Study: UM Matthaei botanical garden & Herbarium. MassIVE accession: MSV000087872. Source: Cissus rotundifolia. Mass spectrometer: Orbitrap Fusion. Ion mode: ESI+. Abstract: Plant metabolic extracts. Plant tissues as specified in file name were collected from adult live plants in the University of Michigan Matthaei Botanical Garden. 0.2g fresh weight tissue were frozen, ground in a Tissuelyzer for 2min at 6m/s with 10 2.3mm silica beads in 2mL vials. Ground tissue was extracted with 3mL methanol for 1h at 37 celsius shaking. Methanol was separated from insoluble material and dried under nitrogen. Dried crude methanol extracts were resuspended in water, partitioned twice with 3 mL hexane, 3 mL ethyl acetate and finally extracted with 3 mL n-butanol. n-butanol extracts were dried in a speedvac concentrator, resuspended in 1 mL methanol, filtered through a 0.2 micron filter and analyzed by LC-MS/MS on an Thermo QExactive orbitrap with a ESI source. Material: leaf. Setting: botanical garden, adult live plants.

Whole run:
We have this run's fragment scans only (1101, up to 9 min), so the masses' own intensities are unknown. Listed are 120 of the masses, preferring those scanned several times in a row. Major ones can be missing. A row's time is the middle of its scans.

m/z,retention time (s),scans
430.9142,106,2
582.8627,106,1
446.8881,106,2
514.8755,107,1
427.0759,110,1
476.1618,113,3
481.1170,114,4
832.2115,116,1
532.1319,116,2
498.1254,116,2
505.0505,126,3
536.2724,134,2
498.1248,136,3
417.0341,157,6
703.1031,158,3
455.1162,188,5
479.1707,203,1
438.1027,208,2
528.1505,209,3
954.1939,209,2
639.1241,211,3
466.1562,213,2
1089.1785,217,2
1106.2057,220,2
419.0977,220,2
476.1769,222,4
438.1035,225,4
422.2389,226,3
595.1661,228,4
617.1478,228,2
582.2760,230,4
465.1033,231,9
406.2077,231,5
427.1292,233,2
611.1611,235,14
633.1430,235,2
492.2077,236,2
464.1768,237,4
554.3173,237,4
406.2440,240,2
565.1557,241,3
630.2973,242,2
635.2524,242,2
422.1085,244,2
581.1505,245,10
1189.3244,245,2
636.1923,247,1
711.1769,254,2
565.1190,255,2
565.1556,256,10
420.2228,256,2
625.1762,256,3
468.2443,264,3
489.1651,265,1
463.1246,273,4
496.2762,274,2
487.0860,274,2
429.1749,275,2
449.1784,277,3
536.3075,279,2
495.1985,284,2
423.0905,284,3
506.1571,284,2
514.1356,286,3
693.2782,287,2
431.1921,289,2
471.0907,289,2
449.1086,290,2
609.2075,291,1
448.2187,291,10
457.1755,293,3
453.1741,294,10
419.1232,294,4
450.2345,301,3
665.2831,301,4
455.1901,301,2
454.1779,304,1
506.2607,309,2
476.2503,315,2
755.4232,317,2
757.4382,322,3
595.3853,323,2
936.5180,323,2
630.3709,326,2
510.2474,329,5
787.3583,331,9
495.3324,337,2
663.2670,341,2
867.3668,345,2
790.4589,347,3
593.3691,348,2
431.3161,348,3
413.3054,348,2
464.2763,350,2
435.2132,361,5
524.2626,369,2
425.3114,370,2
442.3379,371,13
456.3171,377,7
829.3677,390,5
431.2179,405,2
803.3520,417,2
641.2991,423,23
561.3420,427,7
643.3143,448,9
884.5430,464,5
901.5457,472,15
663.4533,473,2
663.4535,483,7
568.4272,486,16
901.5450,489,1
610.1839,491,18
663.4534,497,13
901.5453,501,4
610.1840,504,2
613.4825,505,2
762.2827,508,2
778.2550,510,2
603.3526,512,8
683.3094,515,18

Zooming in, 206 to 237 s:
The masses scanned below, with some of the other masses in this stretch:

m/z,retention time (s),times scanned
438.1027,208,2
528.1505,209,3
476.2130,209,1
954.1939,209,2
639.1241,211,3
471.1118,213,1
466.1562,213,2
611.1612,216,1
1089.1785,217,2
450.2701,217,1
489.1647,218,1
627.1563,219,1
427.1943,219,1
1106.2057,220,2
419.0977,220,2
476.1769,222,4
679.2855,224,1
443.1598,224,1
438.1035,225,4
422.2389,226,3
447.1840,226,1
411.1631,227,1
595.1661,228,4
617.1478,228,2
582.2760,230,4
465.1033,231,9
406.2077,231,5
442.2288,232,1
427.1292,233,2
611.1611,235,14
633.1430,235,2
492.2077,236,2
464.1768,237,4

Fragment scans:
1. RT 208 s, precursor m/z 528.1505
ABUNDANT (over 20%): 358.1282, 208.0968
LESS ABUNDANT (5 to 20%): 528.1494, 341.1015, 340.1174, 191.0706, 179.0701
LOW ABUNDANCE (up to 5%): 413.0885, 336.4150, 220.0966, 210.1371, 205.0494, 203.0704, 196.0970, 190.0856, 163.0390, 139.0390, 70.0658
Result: Likely formula C26H25NO11 ([M+H]+, ion C26H26NO11+).
Assigned peaks: 528.1494 precursor; 358.1282 C19H20NO6+; 341.1015 C19H17O6+; 340.1174 C19H18NO5+; 220.0966 C12H14NO3+; 208.0968 C11H14NO3+; 205.0494 C11H9O4+; 203.0704 C12H11O3+; 196.0970 C10H14NO3+; 191.0706 C11H11O3+; 179.0701 C10H11O3+; 163.0390 C9H7O3+; 139.0390 C7H7O3+
Ranked candidates for C26H25NO11 [M+H]+: O=C(OC1Cc2c(O)cc(O)c(C3CCCN3)c2OC1c1cc(O)c(O)c(O)c1)c1cc(O)c(O)c(O)c1 (in silico) (0.15); not listed (0.85)

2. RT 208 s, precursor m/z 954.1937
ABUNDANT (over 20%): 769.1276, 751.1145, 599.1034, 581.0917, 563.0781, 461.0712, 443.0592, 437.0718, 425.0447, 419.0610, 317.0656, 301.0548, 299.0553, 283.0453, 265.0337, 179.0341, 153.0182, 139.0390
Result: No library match. No confident formula. Mass differences fit C8H13NO5 to 751.1145. Low-mass fragments fit 139.0390 C7H7O3+.

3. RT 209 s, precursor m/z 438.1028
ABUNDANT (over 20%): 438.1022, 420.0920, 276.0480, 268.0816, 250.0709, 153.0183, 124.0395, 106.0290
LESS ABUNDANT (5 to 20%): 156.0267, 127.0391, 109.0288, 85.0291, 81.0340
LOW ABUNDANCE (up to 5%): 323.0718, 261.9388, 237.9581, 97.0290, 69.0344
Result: Likely formula C19H19NO11 ([M+H]+, ion C19H20NO11+).
Assigned peaks: 438.1022 precursor; 420.0920 C19H18NO10+ (loss of H2O); 276.0480 C10H12O9+•; 268.0816 C12H14NO6+; 250.0709 C12H12NO5+; 153.0183 C7H5O4+; 127.0391 C6H7O3+; 124.0395 C6H6NO2+; 109.0288 C6H5O2+; 106.0290 C6H4NO+; 97.0290 C5H5O2+; 85.0291 C4H5O2+; 81.0340 C5H5O+
Ranked candidates for C19H19NO11 [M+H]+: O=C(OCC1OC(OC(=O)c2cc(O)c(O)c(O)c2)C(O)C(O)C1O)c1cccnc1 (in silico) (0.22); not listed (0.78)

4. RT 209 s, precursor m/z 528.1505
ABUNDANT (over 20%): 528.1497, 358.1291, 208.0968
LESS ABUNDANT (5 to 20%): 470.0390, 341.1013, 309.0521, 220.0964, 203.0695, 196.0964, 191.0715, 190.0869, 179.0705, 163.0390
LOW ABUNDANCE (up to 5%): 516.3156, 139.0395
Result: Likely formula C26H25NO11 ([M+H]+, ion C26H26NO11+).
Assigned peaks: 528.1497 precursor; 358.1291 C19H20NO6+; 341.1013 C19H17O6+; 220.0964 C12H14NO3+; 208.0968 C11H14NO3+; 203.0695 C12H11O3+; 196.0964 C10H14NO3+; 190.0869 C11H12NO2+; 179.0705 C10H11O3+; 163.0390 C9H7O3+; 139.0395 C7H7O3+
Ranked candidates for C26H25NO11 [M+H]+: O=C(OC1Cc2c(O)cc(O)c(C3CCCN3)c2OC1c1cc(O)c(O)c(O)c1)c1cc(O)c(O)c(O)c1 (in silico) (0.15); not listed (0.85)

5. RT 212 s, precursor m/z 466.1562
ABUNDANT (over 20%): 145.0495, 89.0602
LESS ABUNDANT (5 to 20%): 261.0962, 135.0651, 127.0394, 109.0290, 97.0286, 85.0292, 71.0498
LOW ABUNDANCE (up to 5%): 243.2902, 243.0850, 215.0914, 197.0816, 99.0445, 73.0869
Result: The ion is C18H28NO13+.
Assigned peaks: 261.0962 C11H17O7+; 145.0495 C6H9O4+; 135.0651 C5H11O4+; 127.0394 C6H7O3+; 109.0290 C6H5O2+; 97.0286 C5H5O2+; 89.0602 C4H9O2+; 85.0292 C4H5O2+; 71.0498 C4H7O+

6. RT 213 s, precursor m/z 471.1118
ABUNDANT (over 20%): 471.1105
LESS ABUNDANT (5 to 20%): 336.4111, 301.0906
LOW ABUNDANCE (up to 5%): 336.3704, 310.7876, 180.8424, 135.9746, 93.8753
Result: The ion is C18H24NaO13+. This ion alone may not settle the call.

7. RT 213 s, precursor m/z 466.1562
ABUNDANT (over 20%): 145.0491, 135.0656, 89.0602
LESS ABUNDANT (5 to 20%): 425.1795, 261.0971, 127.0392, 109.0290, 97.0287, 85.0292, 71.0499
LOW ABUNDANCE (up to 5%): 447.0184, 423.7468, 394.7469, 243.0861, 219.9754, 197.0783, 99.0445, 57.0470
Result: Likely formula C18H24O13 ([M+NH4]+, ion C18H28NO13+).
Assigned peaks: 261.0971 C11H17O7+; 243.0861 C11H15O6+; 145.0491 C6H9O4+; 135.0656 C5H11O4+; 127.0392 C6H7O3+; 109.0290 C6H5O2+; 99.0445 C5H7O2+; 97.0287 C5H5O2+; 89.0602 C4H9O2+; 85.0292 C4H5O2+; 71.0499 C4H7O+

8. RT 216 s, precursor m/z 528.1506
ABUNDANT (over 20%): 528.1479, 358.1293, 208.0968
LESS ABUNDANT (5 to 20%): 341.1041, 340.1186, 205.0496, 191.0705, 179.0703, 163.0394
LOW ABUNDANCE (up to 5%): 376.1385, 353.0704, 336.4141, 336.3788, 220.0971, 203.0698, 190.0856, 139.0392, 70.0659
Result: Likely formula C26H25NO11 ([M+H]+, ion C26H26NO11+).
Assigned peaks: 528.1479 precursor; 358.1293 C19H20NO6+; 341.1041 C22H15NO3+•; 340.1186 C19H18NO5+; 220.0971 C12H14NO3+; 208.0968 C11H14NO3+; 205.0496 C11H9O4+; 191.0705 C11H11O3+; 190.0856 C11H12NO2+; 179.0703 C10H11O3+; 163.0394 C9H7O3+
Ranked candidates for C26H25NO11 [M+H]+: O=C(OC1Cc2c(O)cc(O)c(C3CCCN3)c2OC1c1cc(O)c(O)c(O)c1)c1cc(O)c(O)c(O)c1 (in silico) (0.15); not listed (0.85)

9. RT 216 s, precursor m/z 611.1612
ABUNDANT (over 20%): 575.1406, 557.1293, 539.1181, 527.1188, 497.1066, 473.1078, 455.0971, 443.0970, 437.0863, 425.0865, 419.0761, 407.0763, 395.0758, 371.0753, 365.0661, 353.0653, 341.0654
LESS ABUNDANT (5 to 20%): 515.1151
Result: The ion is C27H31O16+.
Assigned peaks: 575.1406 C27H27O14+ (loss of 2 H2O); 557.1293 C27H25O13+ (loss of 3 H2O); 539.1181 C27H23O12+; 527.1188 C26H23O12+; 497.1066 C25H21O11+; 473.1078 C23H21O11+; 443.0970 C22H19O10+; 371.0753 C19H15O8+; 353.0653 C19H13O7+; 341.0654 C18H13O7+

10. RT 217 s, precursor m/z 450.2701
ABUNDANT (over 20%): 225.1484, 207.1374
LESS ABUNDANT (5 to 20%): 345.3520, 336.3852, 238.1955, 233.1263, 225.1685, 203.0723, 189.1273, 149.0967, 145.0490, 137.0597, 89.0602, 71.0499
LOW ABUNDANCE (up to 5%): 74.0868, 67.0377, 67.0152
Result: Likely formula C21H36O9 ([M+NH4]+, ion C21H40NO9+). A better scan would help confirm this.
Assigned peaks: 225.1484 C13H21O3+; 207.1374 C13H19O2+; 189.1273 C13H17O+; 149.0967 C10H13O+; 145.0490 C6H9O4+; 137.0597 C8H9O2+; 89.0602 C4H9O2+; 71.0499 C4H7O+

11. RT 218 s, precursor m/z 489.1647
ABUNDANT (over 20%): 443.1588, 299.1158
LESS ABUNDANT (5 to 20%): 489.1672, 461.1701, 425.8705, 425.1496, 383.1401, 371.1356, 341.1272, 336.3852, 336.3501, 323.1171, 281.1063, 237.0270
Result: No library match. Candidate ion formulas, none certain: C19H29N4O9S+ 0.08. Mass differences fit CO to 461.1701, CH2O2 to 443.1588.

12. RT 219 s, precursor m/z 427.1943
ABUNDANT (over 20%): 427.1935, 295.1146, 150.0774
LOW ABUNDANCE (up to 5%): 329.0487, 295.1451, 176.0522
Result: The ion is C19H32NaO9+. This ion alone may not settle the call.

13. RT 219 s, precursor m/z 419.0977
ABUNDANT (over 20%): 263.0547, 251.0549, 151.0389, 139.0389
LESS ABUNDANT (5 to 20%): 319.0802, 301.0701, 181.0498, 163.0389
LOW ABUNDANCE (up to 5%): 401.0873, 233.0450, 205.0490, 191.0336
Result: The ion is C20H19O10+.
Assigned peaks: 319.0802 C16H15O7+; 301.0701 C16H13O6+; 263.0547 C13H11O6+; 251.0549 C12H11O6+; 191.0336 C10H7O4+; 181.0498 C9H9O4+; 163.0389 C9H7O3+; 151.0389 C8H7O3+; 139.0389 C7H7O3+

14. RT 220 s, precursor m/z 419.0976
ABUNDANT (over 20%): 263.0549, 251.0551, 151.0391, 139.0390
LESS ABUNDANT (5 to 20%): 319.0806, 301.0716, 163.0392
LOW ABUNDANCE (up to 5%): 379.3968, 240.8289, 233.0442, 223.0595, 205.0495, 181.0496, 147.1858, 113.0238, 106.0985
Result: The ion is C20H19O10+.
Assigned peaks: 319.0806 C16H15O7+; 301.0716 C16H13O6+; 263.0549 C13H11O6+; 251.0551 C12H11O6+; 233.0442 C12H9O5+; 205.0495 C11H9O4+; 181.0496 C9H9O4+; 163.0392 C9H7O3+; 151.0391 C8H7O3+; 139.0390 C7H7O3+; 113.0238 C5H5O3+

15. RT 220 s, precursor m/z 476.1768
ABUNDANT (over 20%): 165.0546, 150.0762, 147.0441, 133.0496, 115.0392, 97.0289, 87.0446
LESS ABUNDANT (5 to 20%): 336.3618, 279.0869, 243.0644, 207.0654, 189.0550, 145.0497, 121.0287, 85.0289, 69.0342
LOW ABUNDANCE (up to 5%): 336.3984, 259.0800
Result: The ion is C20H30NO12+.
Assigned peaks: 279.0869 C14H15O6+; 207.0654 C11H11O4+; 189.0550 C11H9O3+; 165.0546 C9H9O3+; 150.0762 C5H12NO4+; 147.0441 C9H7O2+; 145.0497 C6H9O4+; 133.0496 C5H9O4+; 121.0287 C7H5O2+; 115.0392 C5H7O3+; 97.0289 C5H5O2+; 87.0446 C4H7O2+; 85.0289 C4H5O2+; 69.0342 C4H5O+

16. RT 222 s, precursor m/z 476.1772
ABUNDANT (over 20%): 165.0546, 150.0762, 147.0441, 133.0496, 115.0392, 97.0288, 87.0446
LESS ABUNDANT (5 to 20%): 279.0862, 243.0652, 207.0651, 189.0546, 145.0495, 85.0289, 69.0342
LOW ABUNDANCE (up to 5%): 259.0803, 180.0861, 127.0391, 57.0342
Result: The ion is C20H30NO12+.
Assigned peaks: 279.0862 C14H15O6+; 243.0652 C14H11O4+; 207.0651 C11H11O4+; 189.0546 C11H9O3+; 165.0546 C9H9O3+; 150.0762 C5H12NO4+; 147.0441 C9H7O2+; 145.0495 C6H9O4+; 133.0496 C5H9O4+; 127.0391 C6H7O3+; 115.0392 C5H7O3+; 97.0288 C5H5O2+; 87.0446 C4H7O2+; 85.0289 C4H5O2+; 69.0342 C4H5O+

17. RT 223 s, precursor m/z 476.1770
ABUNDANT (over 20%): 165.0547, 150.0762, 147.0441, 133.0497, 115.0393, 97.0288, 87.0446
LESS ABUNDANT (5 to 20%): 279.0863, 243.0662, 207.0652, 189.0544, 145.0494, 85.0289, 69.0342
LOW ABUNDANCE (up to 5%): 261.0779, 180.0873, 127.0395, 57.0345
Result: The ion is C20H30NO12+.
Assigned peaks: 279.0863 C14H15O6+; 243.0662 C14H11O4+; 207.0652 C11H11O4+; 189.0544 C11H9O3+; 165.0547 C9H9O3+; 150.0762 C5H12NO4+; 147.0441 C9H7O2+; 145.0494 C6H9O4+; 133.0497 C5H9O4+; 127.0395 C6H7O3+; 115.0393 C5H7O3+; 97.0288 C5H5O2+; 87.0446 C4H7O2+; 85.0289 C4H5O2+; 69.0342 C4H5O+

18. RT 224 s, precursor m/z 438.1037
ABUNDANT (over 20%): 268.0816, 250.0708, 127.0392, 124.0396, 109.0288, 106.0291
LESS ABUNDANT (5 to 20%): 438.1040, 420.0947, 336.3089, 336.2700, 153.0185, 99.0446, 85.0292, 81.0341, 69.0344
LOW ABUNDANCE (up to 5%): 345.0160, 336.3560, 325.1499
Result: The ion is C19H20NO11+.
Assigned peaks: 438.1040 precursor; 420.0947 C19H18NO10+ (loss of H2O); 268.0816 C12H14NO6+; 250.0708 C12H12NO5+; 153.0185 C7H5O4+; 127.0392 C6H7O3+; 124.0396 C6H6NO2+; 109.0288 C6H5O2+; 106.0291 C6H4NO+; 99.0446 C5H7O2+; 85.0292 C4H5O2+; 81.0341 C5H5O+; 69.0344 C4H5O+

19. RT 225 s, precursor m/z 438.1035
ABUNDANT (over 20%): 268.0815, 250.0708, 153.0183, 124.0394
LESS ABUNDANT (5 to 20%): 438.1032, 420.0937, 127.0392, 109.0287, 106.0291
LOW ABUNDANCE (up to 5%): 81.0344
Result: The ion is C19H20NO11+.
Assigned peaks: 438.1032 precursor; 420.0937 C19H18NO10+ (loss of H2O); 268.0815 C12H14NO6+; 250.0708 C12H12NO5+; 153.0183 C7H5O4+; 127.0392 C6H7O3+; 124.0394 C6H6NO2+; 109.0287 C6H5O2+; 106.0291 C6H4NO+

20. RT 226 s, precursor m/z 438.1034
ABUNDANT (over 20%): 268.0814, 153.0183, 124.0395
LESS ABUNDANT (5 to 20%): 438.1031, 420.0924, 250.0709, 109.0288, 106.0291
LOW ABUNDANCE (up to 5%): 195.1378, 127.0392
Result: The ion is C19H20NO11+.
Assigned peaks: 438.1031 precursor; 420.0924 C19H18NO10+ (loss of H2O); 268.0814 C12H14NO6+; 250.0709 C12H12NO5+; 153.0183 C7H5O4+; 127.0392 C6H7O3+; 124.0395 C6H6NO2+; 109.0288 C6H5O2+; 106.0291 C6H4NO+

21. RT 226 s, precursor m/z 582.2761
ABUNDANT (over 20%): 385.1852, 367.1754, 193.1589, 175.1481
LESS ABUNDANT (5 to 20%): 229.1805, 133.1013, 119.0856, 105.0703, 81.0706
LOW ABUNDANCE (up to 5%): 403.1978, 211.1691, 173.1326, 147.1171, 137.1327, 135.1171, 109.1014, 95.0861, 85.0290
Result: Likely formula C25H40O14 ([M+NH4]+, ion C25H44NO14+).
Assigned peaks: 403.1978 C19H31O9+; 385.1852 C19H29O8+; 229.1805 C13H25O3+; 211.1691 C13H23O2+; 193.1589 C13H21O+; 175.1481 C13H19+; 173.1326 C13H17+; 133.1013 C10H13+; 119.0856 C9H11+; 105.0703 C8H9+; 95.0861 C7H11+; 81.0706 C6H9+

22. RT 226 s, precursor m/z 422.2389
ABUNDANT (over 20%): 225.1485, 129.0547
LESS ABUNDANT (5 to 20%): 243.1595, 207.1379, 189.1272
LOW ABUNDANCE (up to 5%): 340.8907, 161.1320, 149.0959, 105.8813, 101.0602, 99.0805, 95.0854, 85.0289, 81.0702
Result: Likely formula C19H32O9 ([M+NH4]+, ion C19H36NO9+).
Assigned peaks: 243.1595 C13H23O4+; 225.1485 C13H21O3+; 207.1379 C13H19O2+; 189.1272 C13H17O+; 161.1320 C12H17+; 129.0547 C6H9O3+; 101.0602 C5H9O2+; 99.0805 C6H11O+; 95.0854 C7H11+; 85.0289 C4H5O2+

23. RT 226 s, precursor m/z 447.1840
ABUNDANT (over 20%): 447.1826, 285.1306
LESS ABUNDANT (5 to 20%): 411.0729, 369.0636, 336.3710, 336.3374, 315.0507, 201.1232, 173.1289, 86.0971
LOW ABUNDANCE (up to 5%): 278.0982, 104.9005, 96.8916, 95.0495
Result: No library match. No confident formula. Mass differences fit C6H10O5 to 285.1306. Low-mass fragments fit 173.1289 C8H17N2O2+, 95.0495 C6H7O+, 86.0971 C5H12N+. Often a marker: 86.0971 (leucine or isoleucine immonium); isomers are possible.

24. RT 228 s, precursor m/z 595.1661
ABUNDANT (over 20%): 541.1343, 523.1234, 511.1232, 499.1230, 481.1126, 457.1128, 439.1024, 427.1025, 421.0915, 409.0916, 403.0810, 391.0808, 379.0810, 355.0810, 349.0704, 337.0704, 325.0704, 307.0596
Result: Vicenin 2, C27H30O15, [M+H]+, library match (level 2). SMILES O=c1cc(-c2ccc(O)cc2)oc2c(C3OC(CO)C(O)C(O)C3O)c(O)c(C3OC(CO)C(O)C(O)C3O)c(O)c12.
Assigned peaks: 541.1343 C27H25O12+ (loss of 3 H2O); 523.1234 C27H23O11+; 511.1232 C26H23O11+; 499.1230 C25H23O11+; 481.1126 C25H21O10+; 457.1128 C23H21O10+; 427.1025 C22H19O9+; 355.0810 C19H15O7+; 337.0704 C19H13O6+; 325.0704 C18H13O6+; 307.0596 C18H11O5+

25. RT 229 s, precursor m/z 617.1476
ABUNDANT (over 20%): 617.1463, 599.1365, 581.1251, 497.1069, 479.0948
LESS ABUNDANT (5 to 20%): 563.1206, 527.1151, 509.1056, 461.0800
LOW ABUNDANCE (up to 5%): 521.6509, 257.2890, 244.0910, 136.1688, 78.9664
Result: Comes out with scan 24, and together they fit one molecule, C27H30O15, as [M+H]+ there and [M+Na]+ here. [M+Na]+ of C27H30O15, probably Vicenin 2, O=c1cc(-c2ccc(O)cc2)oc2c(C3OC(CO)C(O)C(O)C3O)c(O)c(C3OC(CO)C(O)C(O)C3O)c(O)c12. Class: Flavonoids.
Assigned peaks: 617.1463 precursor; 599.1365 C27H28NaO14+ (loss of H2O); 527.1151 C24H24NaO12+ (loss of C3H6O3); 509.1056 C24H22NaO11+; 479.0948 C23H20NaO10+
Ranked candidates for C27H30O15 [M+Na]+: Vicenin 2, O=c1cc(-c2ccc(O)cc2)oc2c(C3OC(CO)C(O)C(O)C3O)c(O)c(C3OC(CO)C(O)C(O)C3O)c(O)c12 (0.82); O=c1c(-c2ccc(O)cc2)coc2c(C3OC(CO)C(O)C(O)C3O)c(O)c(C3OC(CO)C(O)C(O)C3O)c(O)c12 (0.04); not listed (0.14)

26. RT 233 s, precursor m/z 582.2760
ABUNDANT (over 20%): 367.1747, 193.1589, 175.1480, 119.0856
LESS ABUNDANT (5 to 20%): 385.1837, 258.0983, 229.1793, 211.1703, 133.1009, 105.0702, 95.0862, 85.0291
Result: Likely formula C25H40O14 ([M+NH4]+, ion C25H44NO14+).
Assigned peaks: 258.0983 C11H16NO6+; 229.1793 C13H25O3+; 211.1703 C13H23O2+; 193.1589 C13H21O+; 175.1480 C13H19+; 133.1009 C10H13+; 119.0856 C9H11+; 105.0702 C8H9+; 95.0862 C7H11+; 85.0291 C4H5O2+

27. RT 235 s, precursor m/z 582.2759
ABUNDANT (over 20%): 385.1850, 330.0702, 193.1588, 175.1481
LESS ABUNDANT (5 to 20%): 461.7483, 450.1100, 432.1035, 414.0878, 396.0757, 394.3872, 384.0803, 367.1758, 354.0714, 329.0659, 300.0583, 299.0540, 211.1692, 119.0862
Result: Tentative composition C25H44NO14+.
Assigned peaks: 414.0878 C13H20NO14+; 385.1850 C19H29O8+; 211.1692 C13H23O2+; 193.1588 C13H21O+; 175.1481 C13H19+; 119.0862 C9H11+

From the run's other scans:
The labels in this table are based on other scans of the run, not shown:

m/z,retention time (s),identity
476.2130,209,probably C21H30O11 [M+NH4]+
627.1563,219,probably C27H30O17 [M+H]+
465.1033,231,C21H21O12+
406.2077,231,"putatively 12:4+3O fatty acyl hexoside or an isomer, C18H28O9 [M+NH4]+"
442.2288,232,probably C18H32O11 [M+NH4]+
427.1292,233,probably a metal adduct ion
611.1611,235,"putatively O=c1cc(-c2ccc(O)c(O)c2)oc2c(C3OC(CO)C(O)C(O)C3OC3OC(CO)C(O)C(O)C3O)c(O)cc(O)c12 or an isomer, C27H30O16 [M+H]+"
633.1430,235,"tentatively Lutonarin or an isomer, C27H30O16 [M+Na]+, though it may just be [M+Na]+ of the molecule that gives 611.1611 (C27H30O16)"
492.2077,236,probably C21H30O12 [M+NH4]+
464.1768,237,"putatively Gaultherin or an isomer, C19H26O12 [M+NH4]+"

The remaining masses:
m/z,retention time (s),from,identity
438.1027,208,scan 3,probably C19H19NO11 [M+H]+
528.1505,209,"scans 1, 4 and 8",probably C26H25NO11 [M+H]+
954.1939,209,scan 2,unassigned
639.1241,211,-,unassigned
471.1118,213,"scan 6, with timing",probably [M+Na]+ of the molecule that gives 466.1562 (C18H24O13)
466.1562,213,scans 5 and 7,probably C18H24O13 [M+NH4]+
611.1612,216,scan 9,C27H31O16+
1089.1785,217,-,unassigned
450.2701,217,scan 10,probably C21H36O9 [M+NH4]+
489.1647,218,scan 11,unassigned
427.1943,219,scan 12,probably C19H32NaO9+
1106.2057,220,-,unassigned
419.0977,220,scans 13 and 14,C20H19O10+
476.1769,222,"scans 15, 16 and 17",C20H30NO12+
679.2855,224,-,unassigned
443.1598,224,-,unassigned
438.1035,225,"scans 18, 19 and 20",C19H20NO11+
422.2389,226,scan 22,probably C19H32O9 [M+NH4]+
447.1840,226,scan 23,unassigned
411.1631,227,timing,probably [M+Na]+ of the molecule that gives 406.2077 (putatively 12:4+3O fatty acyl hexoside or an isomer)
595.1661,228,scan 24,"putatively Vicenin 2, C27H30O15 [M+H]+"
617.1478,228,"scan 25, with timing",probably [M+Na]+ of the molecule that gives 595.1661 (putatively Vicenin 2)
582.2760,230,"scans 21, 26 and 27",probably C25H40O14 [M+NH4]+

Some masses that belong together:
- At 213 s, 2 masses probably come from one molecule, C18H24O13: 466.1562 [M+NH4]+ and 471.1118 [M+Na]+.
- At 228 s, 2 masses probably come from one molecule, putatively Vicenin 2 (C27H30O15): 595.1661 [M+H]+ and 617.1478 [M+Na]+.
- At 231 s, 2 masses probably come from one molecule, putatively 12:4+3O fatty acyl hexoside or an isomer (C18H28O9): 406.2077 [M+NH4]+ and 411.1631 [M+Na]+.